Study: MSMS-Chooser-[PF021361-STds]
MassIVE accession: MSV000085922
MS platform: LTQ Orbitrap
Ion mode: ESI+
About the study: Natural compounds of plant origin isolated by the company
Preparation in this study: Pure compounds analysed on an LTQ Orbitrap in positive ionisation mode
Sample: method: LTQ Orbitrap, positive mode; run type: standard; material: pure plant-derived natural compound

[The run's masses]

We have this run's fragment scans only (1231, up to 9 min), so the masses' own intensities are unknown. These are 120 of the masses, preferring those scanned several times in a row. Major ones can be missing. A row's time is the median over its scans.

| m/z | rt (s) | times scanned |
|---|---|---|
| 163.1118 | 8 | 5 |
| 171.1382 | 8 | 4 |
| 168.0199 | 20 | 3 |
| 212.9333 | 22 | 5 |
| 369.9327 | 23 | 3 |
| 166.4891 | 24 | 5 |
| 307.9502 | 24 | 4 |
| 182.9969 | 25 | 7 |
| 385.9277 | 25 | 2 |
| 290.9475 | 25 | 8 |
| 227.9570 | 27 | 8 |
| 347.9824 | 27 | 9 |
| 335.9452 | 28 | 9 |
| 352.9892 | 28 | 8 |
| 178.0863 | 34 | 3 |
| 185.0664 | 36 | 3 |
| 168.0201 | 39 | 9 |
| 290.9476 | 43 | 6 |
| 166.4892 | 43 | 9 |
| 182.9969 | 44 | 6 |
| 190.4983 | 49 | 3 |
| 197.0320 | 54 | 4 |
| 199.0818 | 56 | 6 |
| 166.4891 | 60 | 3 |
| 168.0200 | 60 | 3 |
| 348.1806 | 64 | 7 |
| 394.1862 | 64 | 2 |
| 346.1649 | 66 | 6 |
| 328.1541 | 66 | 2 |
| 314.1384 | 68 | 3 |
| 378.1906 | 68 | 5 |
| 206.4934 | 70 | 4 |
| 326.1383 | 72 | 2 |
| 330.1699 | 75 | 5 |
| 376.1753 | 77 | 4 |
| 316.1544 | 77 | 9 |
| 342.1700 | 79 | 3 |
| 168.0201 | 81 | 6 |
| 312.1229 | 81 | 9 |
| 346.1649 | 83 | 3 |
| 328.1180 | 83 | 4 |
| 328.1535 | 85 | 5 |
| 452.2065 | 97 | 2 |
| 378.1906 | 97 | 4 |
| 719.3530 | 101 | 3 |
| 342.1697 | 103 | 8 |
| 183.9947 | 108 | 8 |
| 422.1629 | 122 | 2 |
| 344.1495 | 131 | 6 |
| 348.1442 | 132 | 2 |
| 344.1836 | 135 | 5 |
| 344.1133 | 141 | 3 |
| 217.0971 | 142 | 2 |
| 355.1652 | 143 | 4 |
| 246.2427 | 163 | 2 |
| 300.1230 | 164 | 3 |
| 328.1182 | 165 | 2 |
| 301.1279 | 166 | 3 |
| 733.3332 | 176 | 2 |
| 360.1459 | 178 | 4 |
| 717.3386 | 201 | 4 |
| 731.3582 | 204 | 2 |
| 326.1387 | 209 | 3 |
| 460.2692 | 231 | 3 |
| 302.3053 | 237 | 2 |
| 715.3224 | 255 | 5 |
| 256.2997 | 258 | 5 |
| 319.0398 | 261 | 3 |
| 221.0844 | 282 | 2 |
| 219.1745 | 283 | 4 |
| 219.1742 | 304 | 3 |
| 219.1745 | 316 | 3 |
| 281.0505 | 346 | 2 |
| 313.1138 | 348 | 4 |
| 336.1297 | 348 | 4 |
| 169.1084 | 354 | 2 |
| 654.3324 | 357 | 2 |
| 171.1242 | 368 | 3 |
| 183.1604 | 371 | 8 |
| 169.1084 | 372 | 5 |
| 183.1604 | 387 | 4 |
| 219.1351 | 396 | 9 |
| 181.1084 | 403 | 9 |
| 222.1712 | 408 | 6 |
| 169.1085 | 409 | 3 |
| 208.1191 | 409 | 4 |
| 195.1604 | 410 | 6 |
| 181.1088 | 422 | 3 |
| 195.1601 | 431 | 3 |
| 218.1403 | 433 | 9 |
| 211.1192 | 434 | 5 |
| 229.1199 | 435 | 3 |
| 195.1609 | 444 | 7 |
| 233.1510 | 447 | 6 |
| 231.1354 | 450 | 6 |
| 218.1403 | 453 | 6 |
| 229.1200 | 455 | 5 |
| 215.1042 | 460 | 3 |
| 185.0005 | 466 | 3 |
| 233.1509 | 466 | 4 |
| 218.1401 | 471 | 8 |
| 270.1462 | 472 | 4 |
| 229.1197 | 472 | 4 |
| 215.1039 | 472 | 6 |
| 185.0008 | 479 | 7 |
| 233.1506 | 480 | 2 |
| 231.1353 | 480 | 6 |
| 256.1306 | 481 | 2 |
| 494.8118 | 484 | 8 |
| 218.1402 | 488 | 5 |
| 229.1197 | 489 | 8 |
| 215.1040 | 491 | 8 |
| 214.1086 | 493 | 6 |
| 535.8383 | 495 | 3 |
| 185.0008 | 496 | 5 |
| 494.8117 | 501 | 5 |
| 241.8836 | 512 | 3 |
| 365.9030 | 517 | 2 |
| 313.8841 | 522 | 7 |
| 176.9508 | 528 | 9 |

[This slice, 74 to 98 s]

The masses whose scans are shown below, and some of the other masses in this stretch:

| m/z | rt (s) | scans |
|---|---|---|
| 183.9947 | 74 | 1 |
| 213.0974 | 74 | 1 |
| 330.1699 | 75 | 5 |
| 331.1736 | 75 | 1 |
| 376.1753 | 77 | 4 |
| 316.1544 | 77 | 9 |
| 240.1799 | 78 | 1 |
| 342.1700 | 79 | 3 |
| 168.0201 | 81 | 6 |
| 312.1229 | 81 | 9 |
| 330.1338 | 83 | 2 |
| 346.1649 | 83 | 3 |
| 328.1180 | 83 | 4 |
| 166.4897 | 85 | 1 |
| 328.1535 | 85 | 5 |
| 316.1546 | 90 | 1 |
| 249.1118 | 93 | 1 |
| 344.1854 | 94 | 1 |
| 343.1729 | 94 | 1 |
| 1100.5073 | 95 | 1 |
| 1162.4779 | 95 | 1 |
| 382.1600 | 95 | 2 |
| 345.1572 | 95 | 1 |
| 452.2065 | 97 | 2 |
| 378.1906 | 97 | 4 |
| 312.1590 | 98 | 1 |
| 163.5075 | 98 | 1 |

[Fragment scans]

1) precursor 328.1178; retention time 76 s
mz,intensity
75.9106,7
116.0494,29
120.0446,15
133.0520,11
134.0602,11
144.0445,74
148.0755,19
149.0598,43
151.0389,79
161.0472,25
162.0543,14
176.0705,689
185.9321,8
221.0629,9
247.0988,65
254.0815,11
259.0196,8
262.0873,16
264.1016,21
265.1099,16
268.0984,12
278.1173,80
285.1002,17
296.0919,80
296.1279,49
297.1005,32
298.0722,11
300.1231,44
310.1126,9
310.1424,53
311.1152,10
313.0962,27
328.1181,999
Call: Likely formula C18H17NO5 ([M+H]+, ion C18H18NO5+). Estimated probability 0.96.
Peak assignments:
328.1181 C18H18NO5+ precursor
300.1231 C17H18NO4+
296.0919 C17H14NO4+
176.0705 C10H10NO2+
151.0389 C8H7O3+
149.0598 C9H9O2+
144.0445 C9H6NO+
116.0494 C8H6N+
Possible structures for C18H17NO5 [M+H]+ (probability):
COc1ccc(C(=O)C2=NCCc3cc(OC)c(O)cc32)cc1O (in silico): 9%
COc1cc(C(=O)C2=NCCc3cc(OC)c(O)cc32)ccc1O (in silico): 6%
COc1ccc(C(=O)C2=NCCc3cc(O)c(OC)cc32)cc1O: 6%
other: 79%

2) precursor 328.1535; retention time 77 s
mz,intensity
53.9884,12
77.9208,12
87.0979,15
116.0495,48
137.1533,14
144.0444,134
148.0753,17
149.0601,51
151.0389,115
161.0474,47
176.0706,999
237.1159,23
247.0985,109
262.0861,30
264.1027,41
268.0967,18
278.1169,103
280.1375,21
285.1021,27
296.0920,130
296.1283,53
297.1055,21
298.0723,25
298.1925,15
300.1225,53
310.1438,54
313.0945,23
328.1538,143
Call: Likely formula C19H21NO4 ([M+H]+, ion C19H22NO4+). Estimated probability 0.92.
Peak assignments:
328.1538 C19H22NO4+ precursor
310.1438 C19H20NO3+
300.1225 C17H18NO4+
296.1283 C18H18NO3+
278.1169 C18H16NO2+
264.1027 C17H14NO2+
247.0985 C14H15O4+
176.0706 C10H10NO2+
151.0389 C8H7O3+
149.0601 C9H9O2+
144.0444 C9H6NO+
116.0495 C8H6N+

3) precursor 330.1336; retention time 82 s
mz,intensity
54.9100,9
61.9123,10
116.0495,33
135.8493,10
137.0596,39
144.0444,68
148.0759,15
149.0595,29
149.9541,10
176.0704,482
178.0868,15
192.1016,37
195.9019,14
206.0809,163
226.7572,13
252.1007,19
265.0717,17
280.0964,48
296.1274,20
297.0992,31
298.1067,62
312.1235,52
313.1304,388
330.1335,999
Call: The ion is C18H20NO5+. Estimated probability 0.96.
Peak assignments:
330.1335 C18H20NO5+ precursor
312.1235 C18H18NO4+
298.1067 C17H16NO4+
280.0964 C17H14NO3+
206.0809 C11H12NO3+
192.1016 C11H14NO2+
176.0704 C10H10NO2+
149.0595 C9H9O2+
144.0444 C9H6NO+
137.0596 C8H9O2+
116.0495 C8H6N+

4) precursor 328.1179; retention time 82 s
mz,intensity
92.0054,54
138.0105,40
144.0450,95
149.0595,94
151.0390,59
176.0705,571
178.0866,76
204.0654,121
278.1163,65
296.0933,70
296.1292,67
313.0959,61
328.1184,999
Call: Likely formula C18H17NO5 ([M+H]+, ion C18H18NO5+). Estimated probability 0.96.
Peak assignments:
328.1184 C18H18NO5+ precursor
296.0933 C17H14NO4+
204.0654 C11H10NO3+
178.0866 C10H12NO2+
176.0705 C10H10NO2+
151.0390 C8H7O3+
149.0595 C9H9O2+
144.0450 C9H6NO+
Possible structures for C18H17NO5 [M+H]+ (probability):
COc1ccc(C(=O)C2=NCCc3cc(OC)c(O)cc32)cc1O (in silico): 9%
COc1cc(C(=O)C2=NCCc3cc(OC)c(O)cc32)ccc1O (in silico): 6%
COc1ccc(C(=O)C2=NCCc3cc(O)c(OC)cc32)cc1O: 6%
other: 79%

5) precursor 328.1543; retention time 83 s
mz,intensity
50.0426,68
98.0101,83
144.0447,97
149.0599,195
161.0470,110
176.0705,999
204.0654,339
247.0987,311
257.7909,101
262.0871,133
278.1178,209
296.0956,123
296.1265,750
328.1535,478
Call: Likely formula C19H21NO4 ([M+H]+, ion C19H22NO4+). Estimated probability 0.92.
Peak assignments:
328.1535 C19H22NO4+ precursor
296.1265 C18H18NO3+
278.1178 C18H16NO2+
262.0871 C17H12NO2+
204.0654 C11H10NO3+
176.0705 C10H10NO2+
149.0599 C9H9O2+
144.0447 C9H6NO+
Possible structures for C19H21NO4 [M+H]+ (probability):
COC(=O)C1C(=O)C2=C(CC1C)NC(=O)CC2c1cccc(C)c1: 32%
other: 68%

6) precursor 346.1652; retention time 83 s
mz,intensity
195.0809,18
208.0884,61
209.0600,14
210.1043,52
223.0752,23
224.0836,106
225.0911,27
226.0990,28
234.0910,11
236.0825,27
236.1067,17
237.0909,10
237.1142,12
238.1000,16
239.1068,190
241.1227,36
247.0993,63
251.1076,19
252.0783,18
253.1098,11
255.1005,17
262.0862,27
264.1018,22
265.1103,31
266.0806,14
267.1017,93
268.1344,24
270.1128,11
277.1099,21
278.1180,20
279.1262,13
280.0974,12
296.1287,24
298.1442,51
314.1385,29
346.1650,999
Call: Best ion formula, uncertain: C19H24NO5+. Estimated probability 0.56.
Peak assignments:
346.1650 C19H24NO5+ precursor
314.1385 C18H20NO4+
298.1442 C18H20NO3+
296.1287 C18H18NO3+
280.0974 C17H14NO3+
278.1180 C18H16NO2+
270.1128 C16H16NO3+
268.1344 C17H18NO2+
267.1017 C17H15O3+
266.0806 C16H12NO3+
264.1018 C17H14NO2+
262.0862 C17H12NO2+
255.1005 C16H15O3+
251.1076 C17H15O2+
241.1227 C16H17O2+
239.1068 C16H15O2+
237.1142 C13H17O4+
237.0909 C16H13O2+
236.1067 C16H14NO+
234.0910 C16H12NO+
225.0911 C15H13O2+
195.0809 C14H11O+

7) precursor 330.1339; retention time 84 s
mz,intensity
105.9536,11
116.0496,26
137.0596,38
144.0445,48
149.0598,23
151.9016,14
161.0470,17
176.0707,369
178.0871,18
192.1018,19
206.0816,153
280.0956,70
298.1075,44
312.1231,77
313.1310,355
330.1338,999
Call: The ion is C18H20NO5+. Estimated probability 0.96.
Peak assignments:
330.1338 C18H20NO5+ precursor
312.1231 C18H18NO4+
298.1075 C17H16NO4+
280.0956 C17H14NO3+
206.0816 C11H12NO3+
192.1018 C11H14NO2+
178.0871 C10H12NO2+
176.0707 C10H10NO2+
149.0598 C9H9O2+
144.0445 C9H6NO+
137.0596 C8H9O2+
116.0496 C8H6N+

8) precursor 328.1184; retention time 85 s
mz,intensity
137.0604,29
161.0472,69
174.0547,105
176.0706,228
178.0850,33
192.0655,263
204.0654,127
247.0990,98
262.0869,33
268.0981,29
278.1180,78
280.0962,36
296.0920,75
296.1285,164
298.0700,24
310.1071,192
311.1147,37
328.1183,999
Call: Best ion formula, uncertain: C18H18NO5+. Estimated probability 0.71.
Peak assignments:
328.1183 C18H18NO5+ precursor
310.1071 C18H16NO4+
298.0700 C16H12NO5+
296.0920 C17H14NO4+
280.0962 C17H14NO3+
268.0981 C16H14NO3+
262.0869 C17H12NO2+
204.0654 C11H10NO3+
192.0655 C10H10NO3+
178.0850 C10H12NO2+
176.0706 C10H10NO2+
174.0547 C10H8NO2+
137.0604 C8H9O2+

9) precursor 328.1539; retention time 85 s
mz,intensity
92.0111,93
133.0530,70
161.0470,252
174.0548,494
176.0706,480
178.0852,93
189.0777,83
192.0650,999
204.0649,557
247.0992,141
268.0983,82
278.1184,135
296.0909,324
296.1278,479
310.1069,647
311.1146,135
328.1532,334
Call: Likely formula C19H21NO4 ([M+H]+, ion C19H22NO4+). A better scan would help confirm this. Estimated probability 0.85.
Peak assignments:
328.1532 C19H22NO4+ precursor
296.1278 C18H18NO3+
278.1184 C18H16NO2+
268.0983 C16H14NO3+
204.0649 C11H10NO3+
192.0650 C10H10NO3+
178.0852 C10H12NO2+
176.0706 C10H10NO2+
174.0548 C10H8NO2+
Possible structures for C19H21NO4 [M+H]+ (probability):
COC(=O)C1C(=O)C2=C(CC1C)NC(=O)CC2c1cccc(C)c1: 26%
other: 74%

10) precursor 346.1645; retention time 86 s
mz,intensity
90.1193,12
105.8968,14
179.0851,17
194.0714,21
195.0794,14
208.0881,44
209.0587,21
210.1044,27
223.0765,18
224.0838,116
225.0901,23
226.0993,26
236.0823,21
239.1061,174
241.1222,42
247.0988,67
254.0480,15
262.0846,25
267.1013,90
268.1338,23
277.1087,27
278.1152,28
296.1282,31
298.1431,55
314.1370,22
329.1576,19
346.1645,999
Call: Best ion formula, uncertain: C19H24NO5+. Estimated probability 0.56.
Peak assignments:
346.1645 C19H24NO5+ precursor
314.1370 C18H20NO4+
298.1431 C18H20NO3+
296.1282 C18H18NO3+
277.1087 C15H17O5+
268.1338 C17H18NO2+
267.1013 C17H15O3+
262.0846 C17H12NO2+
241.1222 C16H17O2+
239.1061 C16H15O2+
195.0794 C14H11O+
179.0851 C14H11+

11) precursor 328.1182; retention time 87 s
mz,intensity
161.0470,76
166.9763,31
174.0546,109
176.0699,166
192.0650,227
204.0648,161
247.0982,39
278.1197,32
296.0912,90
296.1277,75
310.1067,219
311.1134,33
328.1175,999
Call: Best ion formula, uncertain: C18H18NO5+. Estimated probability 0.71.
Peak assignments:
328.1175 C18H18NO5+ precursor
310.1067 C18H16NO4+
296.0912 C17H14NO4+
247.0982 C14H15O4+
204.0648 C11H10NO3+
192.0650 C10H10NO3+
176.0699 C10H10NO2+
174.0546 C10H8NO2+

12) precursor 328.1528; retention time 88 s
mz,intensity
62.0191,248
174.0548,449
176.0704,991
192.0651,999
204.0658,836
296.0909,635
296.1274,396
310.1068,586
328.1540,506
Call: Likely formula C19H21NO4 ([M+H]+, ion C19H22NO4+). A better scan would help confirm this. Estimated probability 0.83.
Peak assignments:
328.1540 C19H22NO4+ precursor
296.1274 C18H18NO3+
204.0658 C11H10NO3+
192.0651 C10H10NO3+
176.0704 C10H10NO2+
174.0548 C10H8NO2+
Possible structures for C19H21NO4 [M+H]+ (probability):
COC(=O)C1C(=O)C2=C(CC1C)NC(=O)CC2c1cccc(C)c1: 26%
other: 74%

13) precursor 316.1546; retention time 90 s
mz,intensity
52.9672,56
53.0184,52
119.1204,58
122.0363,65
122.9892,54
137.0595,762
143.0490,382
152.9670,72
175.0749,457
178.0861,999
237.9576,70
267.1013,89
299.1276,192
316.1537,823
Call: The ion is C18H22NO4+. Estimated probability 1.00. Likely class: Isoquinolines and derivatives.
Peak assignments:
316.1537 C18H22NO4+ precursor
299.1276 C18H19O4+
267.1013 C17H15O3+
178.0861 C10H12NO2+
175.0749 C11H11O2+
143.0490 C10H7O+
137.0595 C8H9O2+

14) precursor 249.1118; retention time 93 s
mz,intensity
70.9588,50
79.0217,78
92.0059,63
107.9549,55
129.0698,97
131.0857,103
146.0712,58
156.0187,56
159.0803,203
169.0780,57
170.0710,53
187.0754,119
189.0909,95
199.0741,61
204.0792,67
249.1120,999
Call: Best ion formula, uncertain: C14H17O4+. Estimated probability 0.81.
Peak assignments:
249.1120 C14H17O4+ precursor
199.0741 C13H11O2+
189.0909 C12H13O2+
187.0754 C12H11O2+
159.0803 C11H11O+
131.0857 C10H11+
129.0698 C10H9+

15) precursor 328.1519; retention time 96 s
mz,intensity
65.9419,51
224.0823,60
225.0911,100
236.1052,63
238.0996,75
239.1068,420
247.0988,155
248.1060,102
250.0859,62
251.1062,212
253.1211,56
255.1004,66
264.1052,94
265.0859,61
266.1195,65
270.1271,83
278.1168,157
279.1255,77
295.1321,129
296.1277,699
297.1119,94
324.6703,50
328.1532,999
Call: Ranked ion formulas (unconfirmed): C19H22NO4+ 0.20. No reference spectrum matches.

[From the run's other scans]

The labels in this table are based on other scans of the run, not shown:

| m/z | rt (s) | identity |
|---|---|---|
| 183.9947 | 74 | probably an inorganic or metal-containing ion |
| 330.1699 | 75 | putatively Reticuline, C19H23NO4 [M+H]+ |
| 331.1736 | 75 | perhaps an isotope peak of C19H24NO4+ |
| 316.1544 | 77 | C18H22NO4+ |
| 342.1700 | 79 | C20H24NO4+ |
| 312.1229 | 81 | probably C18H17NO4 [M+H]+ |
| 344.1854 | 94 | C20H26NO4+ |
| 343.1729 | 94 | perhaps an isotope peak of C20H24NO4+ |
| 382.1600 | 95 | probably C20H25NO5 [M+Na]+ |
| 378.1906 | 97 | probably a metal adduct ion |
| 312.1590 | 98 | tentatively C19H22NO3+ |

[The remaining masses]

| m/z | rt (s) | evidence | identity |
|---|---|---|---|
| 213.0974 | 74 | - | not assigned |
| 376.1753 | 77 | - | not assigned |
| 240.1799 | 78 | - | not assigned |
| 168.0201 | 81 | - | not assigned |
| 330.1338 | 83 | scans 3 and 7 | C18H20NO5+ |
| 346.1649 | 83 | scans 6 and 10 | tentatively C19H24NO5+ |
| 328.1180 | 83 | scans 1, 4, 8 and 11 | probably C18H17NO5 [M+H]+ |
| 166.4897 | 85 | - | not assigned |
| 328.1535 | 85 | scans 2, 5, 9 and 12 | probably C19H21NO4 [M+H]+ |
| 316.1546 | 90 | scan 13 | C18H22NO4+ |
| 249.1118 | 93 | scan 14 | tentatively C14H17O4+ |
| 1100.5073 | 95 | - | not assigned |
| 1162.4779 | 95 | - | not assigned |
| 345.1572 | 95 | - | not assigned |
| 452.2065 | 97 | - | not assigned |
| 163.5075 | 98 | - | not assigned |